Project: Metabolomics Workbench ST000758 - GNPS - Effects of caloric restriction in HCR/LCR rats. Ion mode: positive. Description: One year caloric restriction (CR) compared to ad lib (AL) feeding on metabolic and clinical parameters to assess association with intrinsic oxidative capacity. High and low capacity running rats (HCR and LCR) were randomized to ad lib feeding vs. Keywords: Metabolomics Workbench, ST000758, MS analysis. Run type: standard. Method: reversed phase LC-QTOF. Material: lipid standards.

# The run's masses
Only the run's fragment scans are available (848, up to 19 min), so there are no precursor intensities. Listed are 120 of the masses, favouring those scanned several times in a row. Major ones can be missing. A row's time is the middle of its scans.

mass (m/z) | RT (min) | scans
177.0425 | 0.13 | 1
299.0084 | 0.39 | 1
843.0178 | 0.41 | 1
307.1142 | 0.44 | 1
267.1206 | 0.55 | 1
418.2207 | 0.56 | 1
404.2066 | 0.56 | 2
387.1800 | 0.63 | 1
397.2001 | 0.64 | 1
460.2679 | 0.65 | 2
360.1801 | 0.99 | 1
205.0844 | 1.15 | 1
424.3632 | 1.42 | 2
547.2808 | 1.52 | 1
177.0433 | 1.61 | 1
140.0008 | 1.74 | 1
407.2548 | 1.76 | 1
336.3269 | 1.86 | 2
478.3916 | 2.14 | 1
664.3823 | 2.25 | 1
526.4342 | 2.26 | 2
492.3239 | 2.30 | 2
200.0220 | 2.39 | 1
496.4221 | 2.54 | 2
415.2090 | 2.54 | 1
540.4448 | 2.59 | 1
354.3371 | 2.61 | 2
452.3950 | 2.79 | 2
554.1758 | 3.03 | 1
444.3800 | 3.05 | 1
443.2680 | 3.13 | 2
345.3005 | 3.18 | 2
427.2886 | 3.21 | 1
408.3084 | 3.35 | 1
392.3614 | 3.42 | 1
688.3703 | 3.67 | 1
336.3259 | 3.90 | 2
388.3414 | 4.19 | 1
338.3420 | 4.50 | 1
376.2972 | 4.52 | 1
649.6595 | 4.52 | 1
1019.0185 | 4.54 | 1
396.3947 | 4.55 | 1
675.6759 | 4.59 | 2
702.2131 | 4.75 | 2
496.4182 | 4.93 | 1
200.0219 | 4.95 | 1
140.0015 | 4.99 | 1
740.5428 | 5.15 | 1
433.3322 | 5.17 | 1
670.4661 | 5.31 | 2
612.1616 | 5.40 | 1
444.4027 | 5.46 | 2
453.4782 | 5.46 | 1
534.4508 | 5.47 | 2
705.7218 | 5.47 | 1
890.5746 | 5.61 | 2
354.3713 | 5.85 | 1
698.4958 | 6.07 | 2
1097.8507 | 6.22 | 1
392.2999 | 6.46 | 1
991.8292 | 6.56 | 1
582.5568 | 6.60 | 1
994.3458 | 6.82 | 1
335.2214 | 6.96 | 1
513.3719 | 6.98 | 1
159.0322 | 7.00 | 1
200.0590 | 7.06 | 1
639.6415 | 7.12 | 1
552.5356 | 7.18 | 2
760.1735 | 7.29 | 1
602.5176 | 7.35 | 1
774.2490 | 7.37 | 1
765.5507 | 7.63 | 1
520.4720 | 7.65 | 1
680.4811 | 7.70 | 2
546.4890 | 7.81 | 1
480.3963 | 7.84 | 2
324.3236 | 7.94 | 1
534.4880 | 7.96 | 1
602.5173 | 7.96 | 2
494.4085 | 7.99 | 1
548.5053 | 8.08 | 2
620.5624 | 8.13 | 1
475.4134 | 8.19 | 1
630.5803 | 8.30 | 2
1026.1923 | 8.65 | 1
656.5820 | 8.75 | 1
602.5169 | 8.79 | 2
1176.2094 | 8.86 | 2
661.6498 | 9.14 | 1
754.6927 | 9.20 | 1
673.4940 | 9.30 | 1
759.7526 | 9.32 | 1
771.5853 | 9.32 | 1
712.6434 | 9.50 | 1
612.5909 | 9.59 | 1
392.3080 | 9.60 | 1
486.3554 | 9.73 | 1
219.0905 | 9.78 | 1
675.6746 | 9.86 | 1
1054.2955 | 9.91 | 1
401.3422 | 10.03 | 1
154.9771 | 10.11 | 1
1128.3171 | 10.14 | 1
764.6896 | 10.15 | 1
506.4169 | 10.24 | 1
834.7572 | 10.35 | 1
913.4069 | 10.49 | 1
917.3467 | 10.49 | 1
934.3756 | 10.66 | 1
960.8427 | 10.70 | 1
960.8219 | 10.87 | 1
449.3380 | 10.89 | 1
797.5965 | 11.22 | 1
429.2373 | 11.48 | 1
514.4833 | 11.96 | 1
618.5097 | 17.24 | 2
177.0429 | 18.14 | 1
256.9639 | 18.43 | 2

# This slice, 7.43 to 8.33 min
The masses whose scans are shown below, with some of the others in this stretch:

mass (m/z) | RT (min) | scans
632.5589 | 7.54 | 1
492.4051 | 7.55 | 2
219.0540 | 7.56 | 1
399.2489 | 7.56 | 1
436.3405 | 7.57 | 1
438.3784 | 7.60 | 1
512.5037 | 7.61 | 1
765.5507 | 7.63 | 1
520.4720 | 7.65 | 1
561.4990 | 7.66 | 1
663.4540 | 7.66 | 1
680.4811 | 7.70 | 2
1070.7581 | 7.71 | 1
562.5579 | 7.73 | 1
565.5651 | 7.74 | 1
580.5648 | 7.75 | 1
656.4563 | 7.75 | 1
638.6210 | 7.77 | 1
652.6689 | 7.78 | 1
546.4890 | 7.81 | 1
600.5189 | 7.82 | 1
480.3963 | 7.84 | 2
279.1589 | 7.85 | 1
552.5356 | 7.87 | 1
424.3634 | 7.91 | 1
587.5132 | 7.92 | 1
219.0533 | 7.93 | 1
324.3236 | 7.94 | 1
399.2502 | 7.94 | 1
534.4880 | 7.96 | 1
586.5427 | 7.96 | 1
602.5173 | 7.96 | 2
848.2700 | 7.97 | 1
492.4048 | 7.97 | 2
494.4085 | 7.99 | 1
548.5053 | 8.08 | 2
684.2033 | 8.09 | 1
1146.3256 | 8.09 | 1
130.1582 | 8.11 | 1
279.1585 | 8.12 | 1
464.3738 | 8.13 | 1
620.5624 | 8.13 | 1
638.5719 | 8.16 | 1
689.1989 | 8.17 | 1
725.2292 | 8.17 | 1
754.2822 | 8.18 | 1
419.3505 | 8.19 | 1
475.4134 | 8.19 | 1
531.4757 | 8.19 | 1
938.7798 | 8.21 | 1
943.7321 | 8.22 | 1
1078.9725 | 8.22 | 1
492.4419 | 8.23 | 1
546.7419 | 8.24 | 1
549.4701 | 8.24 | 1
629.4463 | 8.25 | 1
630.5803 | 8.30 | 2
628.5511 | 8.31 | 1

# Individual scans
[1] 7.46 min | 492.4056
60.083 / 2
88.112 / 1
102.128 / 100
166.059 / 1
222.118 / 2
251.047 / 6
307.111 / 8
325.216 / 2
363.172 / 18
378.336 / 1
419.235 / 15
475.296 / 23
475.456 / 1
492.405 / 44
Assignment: Low-mass fragments fit 102.128 C6H16N+. Formula candidates: C30H54NO4+ 0.35. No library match.

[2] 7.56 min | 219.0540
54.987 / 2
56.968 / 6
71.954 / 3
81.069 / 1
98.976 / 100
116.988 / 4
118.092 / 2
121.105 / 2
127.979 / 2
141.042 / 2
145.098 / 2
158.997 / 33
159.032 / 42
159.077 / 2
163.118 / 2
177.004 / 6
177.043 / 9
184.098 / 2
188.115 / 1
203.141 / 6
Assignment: Likely metal adduct ion. (p = 0.60)

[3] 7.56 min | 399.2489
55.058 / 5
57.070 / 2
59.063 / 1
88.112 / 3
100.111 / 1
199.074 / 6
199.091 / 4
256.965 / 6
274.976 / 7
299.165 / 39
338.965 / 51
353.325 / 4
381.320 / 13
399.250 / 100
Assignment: Ion formula probably C18H40O7P+. This spectrum alone may not be enough to confirm it.

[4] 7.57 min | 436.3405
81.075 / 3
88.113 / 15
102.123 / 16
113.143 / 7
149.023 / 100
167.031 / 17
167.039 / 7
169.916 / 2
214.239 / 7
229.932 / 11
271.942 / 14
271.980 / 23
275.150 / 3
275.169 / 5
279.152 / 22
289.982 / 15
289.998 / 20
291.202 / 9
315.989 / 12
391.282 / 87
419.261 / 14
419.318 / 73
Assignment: Ion formula C26H46NO4+; adduct and structure open. This scan alone may not settle the call.

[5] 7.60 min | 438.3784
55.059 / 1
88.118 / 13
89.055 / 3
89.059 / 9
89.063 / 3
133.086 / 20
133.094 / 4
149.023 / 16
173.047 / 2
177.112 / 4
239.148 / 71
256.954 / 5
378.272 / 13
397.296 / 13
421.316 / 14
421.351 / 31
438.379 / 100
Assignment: Likely formula C23H48O6 ([M+NH4]+, ion C23H52NO6+). (p = 0.73).
Structure candidates for C23H48O6 [M+NH4]+, most likely first:
- 0.11 2-[2-[2-[2-(2-tridecoxyethoxy)ethoxy]ethoxy]ethoxy]ethanol, CCCCCCCCCCCCCOCCOCCOCCOCCOCCO
- 0.06 CCCCCCCCCCCC(C)OCCOCCOCCOCCOCCO (in silico)
- 0.83 something else
Annotated peaks:
- 438.379 = C23H52NO6+ precursor
- 421.351 = C23H49O6+ (NH3 lost)
- 239.148 = C10H23O6+ (C13H29N lost)

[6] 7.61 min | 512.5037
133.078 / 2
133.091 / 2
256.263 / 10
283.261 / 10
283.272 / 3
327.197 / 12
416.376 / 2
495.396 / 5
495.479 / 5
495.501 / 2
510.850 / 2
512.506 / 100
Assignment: Ion formula probably C32H66NO3+. This scan alone may not settle the call.

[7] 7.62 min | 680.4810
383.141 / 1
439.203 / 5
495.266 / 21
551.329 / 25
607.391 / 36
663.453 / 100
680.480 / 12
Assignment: [M+NH4]+ of C42H63O4P; probably Tris(2,4-di-tert-butylphenyl)phosphate, CC(C)(C)c1ccc(OP(=O)(Oc2ccc(C(C)(C)C)cc2C(C)(C)C)Oc2ccc(C(C)(C)C)cc2C(C)(C)C)c(C(C)(C)C)c1 or a near isomer. (p = 0.78).
Structure candidates for C42H63O4P [M+NH4]+, most likely first:
- 0.36 Tris(2,4-di-tert-butylphenyl)phosphate, CC(C)(C)c1ccc(OP(=O)(Oc2ccc(C(C)(C)C)cc2C(C)(C)C)Oc2ccc(C(C)(C)C)cc2C(C)(C)C)c(C(C)(C)C)c1
- 0.04 tris(3,5-ditert-butylphenyl) phosphate, CC(C)(C)c1cc(OP(=O)(Oc2cc(C(C)(C)C)cc(C(C)(C)C)c2)Oc2cc(C(C)(C)C)cc(C(C)(C)C)c2)cc(C(C)(C)C)c1
- 0.60 something else
Annotated peaks:
- 680.480 = C42H67NO4P+ precursor
- 663.453 = C42H64O4P+ (NH3 lost)
- 607.391 = C38H56O4P+ (C4H11N lost)
- 551.329 = C34H48O4P+ (C8H19N lost)
- 495.266 = C30H40O4P+ (C12H27N lost)
- 439.203 = C26H32O4P+

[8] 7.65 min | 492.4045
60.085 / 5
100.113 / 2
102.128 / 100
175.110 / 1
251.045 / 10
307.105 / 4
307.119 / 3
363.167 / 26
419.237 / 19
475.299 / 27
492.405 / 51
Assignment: Low-mass fragments fit 102.128 C6H16N+. Formula candidates: C30H54NO4+ 0.27. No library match.

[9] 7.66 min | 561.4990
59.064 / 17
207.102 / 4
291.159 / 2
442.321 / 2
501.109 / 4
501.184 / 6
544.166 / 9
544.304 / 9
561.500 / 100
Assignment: Ion formula C35H65N2O3+; adduct and structure open. This ion alone may not settle the call.

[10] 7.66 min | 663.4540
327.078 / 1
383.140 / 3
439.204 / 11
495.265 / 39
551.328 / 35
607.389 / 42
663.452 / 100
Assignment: Comes out with scan 7, and together they fit one molecule, C42H63O4P, as [M+NH4]+ there and [M+H]+ here. [M+H]+, C42H63O4P, CC(C)(C)c1ccc(OP(=O)(Oc2ccc(C(C)(C)C)cc2C(C)(C)C)Oc2ccc(C(C)(C)C)cc2C(C)(C)C)c(C(C)(C)C)c1, Tris(2,4-di-tert-butylphenyl)phosphate [level 2].
Annotated peaks:
- 663.452 = C42H64O4P+ precursor
- 607.389 = C38H56O4P+ (C4H8 lost)
- 551.328 = C34H48O4P+ (C8H16 lost)
- 495.265 = C30H40O4P+ (C12H24 lost)
- 439.204 = C26H32O4P+
- 383.140 = C22H24O4P+

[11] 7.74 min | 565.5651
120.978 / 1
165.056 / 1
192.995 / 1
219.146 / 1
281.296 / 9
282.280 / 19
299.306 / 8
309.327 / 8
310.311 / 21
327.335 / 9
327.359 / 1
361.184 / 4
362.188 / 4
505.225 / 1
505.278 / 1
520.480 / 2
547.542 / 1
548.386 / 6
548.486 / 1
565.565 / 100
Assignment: Ion formula probably C36H73N2O2+. This scan alone may not settle the call. (p = 0.70).
Structure candidates for C36H72N2O2 [M+H]+, most likely first:
- 0.25 N-[2-(hexadecanoylamino)ethyl]octadecanamide, CCCCCCCCCCCCCCCCCC(=O)NCCNC(=O)CCCCCCCCCCCCCCC
- 0.09 N-[4-(hexadecanoylamino)butyl]hexadecanamide, CCCCCCCCCCCCCCCC(=O)NCCCCNC(=O)CCCCCCCCCCCCCCC
- 0.66 something else
Annotated peaks:
- 565.565 = C36H73N2O2+ precursor
- 310.311 = C20H40NO+
- 309.327 = C20H41N2+
- 299.306 = C18H39N2O+
- 282.280 = C18H36NO+
- 281.296 = C18H37N2+

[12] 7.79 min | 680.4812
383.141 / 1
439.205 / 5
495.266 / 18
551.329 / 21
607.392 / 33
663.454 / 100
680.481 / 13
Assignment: [M+NH4]+ of C42H63O4P; probably Tris(2,4-di-tert-butylphenyl)phosphate, CC(C)(C)c1ccc(OP(=O)(Oc2ccc(C(C)(C)C)cc2C(C)(C)C)Oc2ccc(C(C)(C)C)cc2C(C)(C)C)c(C(C)(C)C)c1 or a near isomer. (p = 0.78).
Structure candidates for C42H63O4P [M+NH4]+, most likely first:
- 0.36 Tris(2,4-di-tert-butylphenyl)phosphate, CC(C)(C)c1ccc(OP(=O)(Oc2ccc(C(C)(C)C)cc2C(C)(C)C)Oc2ccc(C(C)(C)C)cc2C(C)(C)C)c(C(C)(C)C)c1
- 0.04 tris(3,5-ditert-butylphenyl) phosphate, CC(C)(C)c1cc(OP(=O)(Oc2cc(C(C)(C)C)cc(C(C)(C)C)c2)Oc2cc(C(C)(C)C)cc(C(C)(C)C)c2)cc(C(C)(C)C)c1
- 0.60 something else
Annotated peaks:
- 680.481 = C42H67NO4P+ precursor
- 663.454 = C42H64O4P+ (NH3 lost)
- 607.392 = C38H56O4P+ (C4H11N lost)
- 551.329 = C34H48O4P+ (C8H19N lost)
- 495.266 = C30H40O4P+ (C12H27N lost)
- 439.205 = C26H32O4P+

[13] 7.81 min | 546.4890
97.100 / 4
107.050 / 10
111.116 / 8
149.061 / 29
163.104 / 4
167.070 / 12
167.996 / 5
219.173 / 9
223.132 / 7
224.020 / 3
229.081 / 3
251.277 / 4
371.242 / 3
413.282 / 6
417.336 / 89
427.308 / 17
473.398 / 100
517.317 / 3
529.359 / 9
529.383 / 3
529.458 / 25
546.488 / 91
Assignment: Likely formula C35H60O3 ([M+NH4]+, ion C35H64NO3+). (p = 0.74).
Structure candidates for C35H60O3 [M+NH4]+, most likely first:
- 0.47 CCCCCCCCC=CCCCCCCCCOC(=O)CCc1cc(C(C)(C)C)c(O)c(C(C)(C)C)c1
- 0.53 something else
Annotated peaks:
- 546.488 = C35H64NO3+ precursor
- 473.398 = C31H53O3+ (C4H11N lost)
- 417.336 = C27H45O3+ (C8H19N lost)
- 223.132 = C13H19O3+
- 167.070 = C9H11O3+
- 149.061 = C9H9O2+
- 111.116 = C8H15+
- 107.050 = C7H7O+

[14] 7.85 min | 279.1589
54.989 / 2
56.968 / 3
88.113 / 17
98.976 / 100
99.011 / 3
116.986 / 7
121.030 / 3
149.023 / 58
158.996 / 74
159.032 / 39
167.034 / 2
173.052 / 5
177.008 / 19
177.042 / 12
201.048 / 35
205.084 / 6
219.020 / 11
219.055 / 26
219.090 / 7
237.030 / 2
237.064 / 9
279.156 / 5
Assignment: Probably not a sample metabolite as such: calcium adduct ion, CaC10H27N2O4+. (p = 0.73)

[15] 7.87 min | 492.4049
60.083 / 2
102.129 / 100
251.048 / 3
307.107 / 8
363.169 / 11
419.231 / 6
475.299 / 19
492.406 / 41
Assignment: Low-mass fragments fit 102.129 C6H16N+. Formula candidates: C30H54NO4+ 0.38. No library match.

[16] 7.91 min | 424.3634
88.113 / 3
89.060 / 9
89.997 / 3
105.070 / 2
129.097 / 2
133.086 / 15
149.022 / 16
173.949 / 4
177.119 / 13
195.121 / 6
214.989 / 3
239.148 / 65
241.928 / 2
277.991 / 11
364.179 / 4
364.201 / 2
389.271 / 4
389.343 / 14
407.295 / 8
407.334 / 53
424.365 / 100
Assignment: Ion formula probably C22H50NO6+.

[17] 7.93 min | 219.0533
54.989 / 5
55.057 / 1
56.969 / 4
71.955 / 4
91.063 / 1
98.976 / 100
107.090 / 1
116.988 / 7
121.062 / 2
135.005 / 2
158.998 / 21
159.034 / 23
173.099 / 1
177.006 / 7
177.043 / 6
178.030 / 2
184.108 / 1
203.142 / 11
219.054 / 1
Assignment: Likely metal adduct ion. (p = 0.60)

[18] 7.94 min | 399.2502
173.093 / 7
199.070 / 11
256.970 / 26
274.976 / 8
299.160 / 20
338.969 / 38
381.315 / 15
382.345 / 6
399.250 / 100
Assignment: Ion formula probably C18H40O7P+. This scan alone may not settle the call.

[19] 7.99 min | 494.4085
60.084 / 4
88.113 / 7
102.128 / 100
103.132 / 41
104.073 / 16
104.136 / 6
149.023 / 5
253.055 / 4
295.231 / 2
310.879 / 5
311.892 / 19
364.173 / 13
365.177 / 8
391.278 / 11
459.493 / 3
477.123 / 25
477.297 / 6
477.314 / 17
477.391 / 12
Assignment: Low-mass fragments fit 102.128 C6H16N+, 88.113 C5H14N+. No confident formula. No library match.

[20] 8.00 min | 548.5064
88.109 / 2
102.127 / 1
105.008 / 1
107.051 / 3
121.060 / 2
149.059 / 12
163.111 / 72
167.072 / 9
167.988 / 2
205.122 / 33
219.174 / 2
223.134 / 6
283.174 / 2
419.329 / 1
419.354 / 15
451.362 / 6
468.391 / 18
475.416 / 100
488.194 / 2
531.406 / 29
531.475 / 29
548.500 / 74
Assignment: Low-mass fragments fit 167.072 C9H11O3+. Formula candidates: C35H66NO3+ 0.41. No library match.

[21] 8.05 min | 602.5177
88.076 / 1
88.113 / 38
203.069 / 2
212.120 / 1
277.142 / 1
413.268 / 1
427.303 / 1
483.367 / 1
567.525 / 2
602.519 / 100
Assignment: Low-mass fragments fit 88.113 C5H14N+. Formula candidates: C38H68NO4+ 0.15. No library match.

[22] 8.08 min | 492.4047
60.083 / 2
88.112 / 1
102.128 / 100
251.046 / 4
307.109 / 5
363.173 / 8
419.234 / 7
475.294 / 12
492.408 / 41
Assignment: Low-mass fragments fit 102.128 C6H16N+. Formula candidates: C30H54NO4+ 0.34. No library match.

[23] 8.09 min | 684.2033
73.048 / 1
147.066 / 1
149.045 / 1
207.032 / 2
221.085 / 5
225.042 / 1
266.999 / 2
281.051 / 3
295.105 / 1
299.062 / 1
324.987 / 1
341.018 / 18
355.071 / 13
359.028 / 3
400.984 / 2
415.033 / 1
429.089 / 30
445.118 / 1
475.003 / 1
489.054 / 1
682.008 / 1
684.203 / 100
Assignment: Likely siloxane background ion. (p = 0.95)

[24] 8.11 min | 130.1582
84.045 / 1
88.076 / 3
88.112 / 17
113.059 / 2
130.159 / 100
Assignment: Ion formula probably C8H20N+. (p = 0.72).
Annotated peaks:
- 130.159 = C8H20N+ precursor
- 88.112 = C5H14N+ (C3H6 lost)

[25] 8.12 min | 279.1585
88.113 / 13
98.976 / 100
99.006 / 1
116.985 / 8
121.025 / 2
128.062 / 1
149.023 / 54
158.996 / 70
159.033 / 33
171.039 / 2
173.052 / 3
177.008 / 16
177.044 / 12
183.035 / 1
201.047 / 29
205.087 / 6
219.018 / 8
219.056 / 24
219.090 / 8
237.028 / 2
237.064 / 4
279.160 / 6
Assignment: Probably not a sample metabolite as such: calcium adduct ion, CaC10H27N2O4+. (p = 0.73)

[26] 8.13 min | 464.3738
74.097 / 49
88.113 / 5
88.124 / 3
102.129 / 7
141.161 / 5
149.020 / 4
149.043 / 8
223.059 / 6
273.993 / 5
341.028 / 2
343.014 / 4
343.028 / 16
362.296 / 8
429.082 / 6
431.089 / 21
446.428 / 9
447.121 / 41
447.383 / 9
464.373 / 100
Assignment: Low-mass fragments fit 102.129 C6H16N+, 74.097 C4H12N+. No confident formula. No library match.

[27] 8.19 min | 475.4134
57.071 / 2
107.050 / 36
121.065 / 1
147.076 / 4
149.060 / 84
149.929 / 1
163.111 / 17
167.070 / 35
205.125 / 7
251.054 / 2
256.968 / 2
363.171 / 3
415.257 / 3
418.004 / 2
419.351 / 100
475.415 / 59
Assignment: Tentatively octadecyl 3-(3-tert-butyl-4-hydroxyphenyl)propanoate, CCCCCCCCCCCCCCCCCCOC(=O)CCc1ccc(O)c(C(C)(C)C)c1 or a related isomer (C31H54O3, [M+H]+). (p = 0.58).
Annotated peaks:
- 475.415 = C31H55O3+ precursor
- 419.351 = C27H47O3+ (C4H8 lost)
- 167.070 = C9H11O3+
- 163.111 = C11H15O+
- 149.060 = C9H9O2+
- 107.050 = C7H7O+

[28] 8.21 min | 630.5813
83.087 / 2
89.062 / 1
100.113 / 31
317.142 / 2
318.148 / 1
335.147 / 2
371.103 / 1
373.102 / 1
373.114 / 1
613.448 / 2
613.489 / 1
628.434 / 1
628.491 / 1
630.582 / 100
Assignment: A weak lead: Cer 39:1;O2, C39H77NO3, [M+Na]+. This ion alone may not settle the call. (p = 0.69).
Annotated peaks:
- 630.582 = C39H77NNaO3+ precursor
- 100.113 = C6H14N+
- 83.087 = C6H11+

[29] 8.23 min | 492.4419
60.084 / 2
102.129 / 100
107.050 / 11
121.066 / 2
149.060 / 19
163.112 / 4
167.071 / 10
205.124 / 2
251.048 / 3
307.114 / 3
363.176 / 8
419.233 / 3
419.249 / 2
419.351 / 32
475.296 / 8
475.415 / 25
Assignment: Elutes with scan 27, and the two masses fit one molecule, C31H54O3, as [M+H]+ there and [M+NH4]+ here. So this ion is probably C31H58NO3+.

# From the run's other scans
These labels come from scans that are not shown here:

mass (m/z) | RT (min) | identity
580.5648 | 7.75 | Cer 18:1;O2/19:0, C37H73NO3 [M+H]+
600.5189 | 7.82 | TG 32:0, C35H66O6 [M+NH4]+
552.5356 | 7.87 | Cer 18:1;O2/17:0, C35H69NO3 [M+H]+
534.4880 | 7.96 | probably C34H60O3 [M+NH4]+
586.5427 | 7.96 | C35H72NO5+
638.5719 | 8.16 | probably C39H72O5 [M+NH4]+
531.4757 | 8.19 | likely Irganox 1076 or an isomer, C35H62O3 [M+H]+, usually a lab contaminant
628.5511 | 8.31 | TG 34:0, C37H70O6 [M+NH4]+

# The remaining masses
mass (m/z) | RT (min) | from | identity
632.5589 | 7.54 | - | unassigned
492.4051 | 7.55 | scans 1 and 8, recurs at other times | unassigned (perhaps background, or a peak's tail)
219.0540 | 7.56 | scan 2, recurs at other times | probably a metal adduct ion (perhaps background, or a peak's tail)
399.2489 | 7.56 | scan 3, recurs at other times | tentatively C18H40O7P+ (perhaps background, or a peak's tail)
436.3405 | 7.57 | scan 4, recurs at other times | probably C26H46NO4+ (perhaps background, or a peak's tail)
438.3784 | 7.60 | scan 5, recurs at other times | probably C23H48O6 [M+NH4]+ (perhaps background, or a peak's tail)
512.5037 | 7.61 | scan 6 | tentatively C32H66NO3+
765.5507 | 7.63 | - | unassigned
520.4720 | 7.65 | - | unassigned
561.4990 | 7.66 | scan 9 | probably C35H65N2O3+
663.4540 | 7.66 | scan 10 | putatively Tris(2,4-di-tert-butylphenyl)phosphate, C42H63O4P [M+H]+, usually a lab contaminant
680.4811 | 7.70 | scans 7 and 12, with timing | probably [M+NH4]+ of the molecule that gives 663.4540 (putatively Tris(2,4-di-tert-butylphenyl)phosphate), usually a lab contaminant
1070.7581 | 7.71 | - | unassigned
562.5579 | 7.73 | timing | probably [M+H-H2O]+ of the molecule that gives 580.5648 (Cer 18:1;O2/19:0)
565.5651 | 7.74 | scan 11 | tentatively C36H73N2O2+
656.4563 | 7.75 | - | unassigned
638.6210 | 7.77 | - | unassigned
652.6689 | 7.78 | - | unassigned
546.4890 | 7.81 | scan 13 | probably C35H60O3 [M+NH4]+
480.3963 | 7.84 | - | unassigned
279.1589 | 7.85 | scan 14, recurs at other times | probably a calcium adduct ion (perhaps background, or a peak's tail)
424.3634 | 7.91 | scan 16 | tentatively C22H50NO6+
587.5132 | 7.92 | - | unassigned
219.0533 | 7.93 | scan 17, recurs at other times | probably a metal adduct ion (perhaps background, or a peak's tail)
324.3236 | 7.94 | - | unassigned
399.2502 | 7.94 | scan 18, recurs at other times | tentatively C18H40O7P+ (perhaps background, or a peak's tail)
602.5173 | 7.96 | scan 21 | unassigned
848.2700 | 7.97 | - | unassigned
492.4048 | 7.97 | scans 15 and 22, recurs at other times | unassigned (perhaps background, or a peak's tail)
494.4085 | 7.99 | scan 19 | unassigned
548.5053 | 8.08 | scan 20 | unassigned
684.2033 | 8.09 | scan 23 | probably a siloxane background ion
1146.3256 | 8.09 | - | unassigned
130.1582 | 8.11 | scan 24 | tentatively C8H20N+
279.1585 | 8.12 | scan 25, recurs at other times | probably a calcium adduct ion (perhaps background, or a peak's tail)
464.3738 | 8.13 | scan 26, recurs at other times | unassigned (perhaps background, or a peak's tail)
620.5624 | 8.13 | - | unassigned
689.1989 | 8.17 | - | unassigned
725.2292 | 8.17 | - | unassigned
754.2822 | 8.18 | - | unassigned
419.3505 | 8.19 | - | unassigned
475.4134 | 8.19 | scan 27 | tentatively octadecyl 3-(3-tert-butyl-4-hydroxyphenyl)propanoate or an isomer, C31H54O3 [M+H]+, usually a lab contaminant
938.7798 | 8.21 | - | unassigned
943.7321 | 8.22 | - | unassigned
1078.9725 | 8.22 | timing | probably [2M+NH4]+ of the molecule that gives 531.4757 (likely Irganox 1076 or an isomer), usually a lab contaminant
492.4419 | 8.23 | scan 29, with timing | probably [M+NH4]+ of the molecule that gives 475.4134 (C31H54O3), usually a lab contaminant
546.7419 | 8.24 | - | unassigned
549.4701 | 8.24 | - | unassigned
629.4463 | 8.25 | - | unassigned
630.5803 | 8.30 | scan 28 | tentatively Cer 39:1;O2, C39H77NO3 [M+Na]+

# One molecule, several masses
- At 7.66 min, 2 masses probably come from one molecule, putatively Tris(2,4-di-tert-butylphenyl)phosphate (C42H63O4P), usually a lab contaminant: 663.4540 [M+H]+ and 680.4811 [M+NH4]+.
- At 7.75 min, 2 masses probably come from one molecule, Cer 18:1;O2/19:0 (C37H73NO3): 580.5648 [M+H]+ and 562.5579 [M+H-H2O]+.
- At 8.19 min, 2 masses probably come from one molecule, tentatively octadecyl 3-(3-tert-butyl-4-hydroxyphenyl)propanoate or an isomer (C31H54O3), usually a lab contaminant: 475.4134 [M+H]+ and 492.4419 [M+NH4]+.
- At 8.19 min, 2 masses probably come from one molecule, likely Irganox 1076 or an isomer (C35H62O3), usually a lab contaminant: 531.4757 [M+H]+ and 1078.9725 [2M+NH4]+.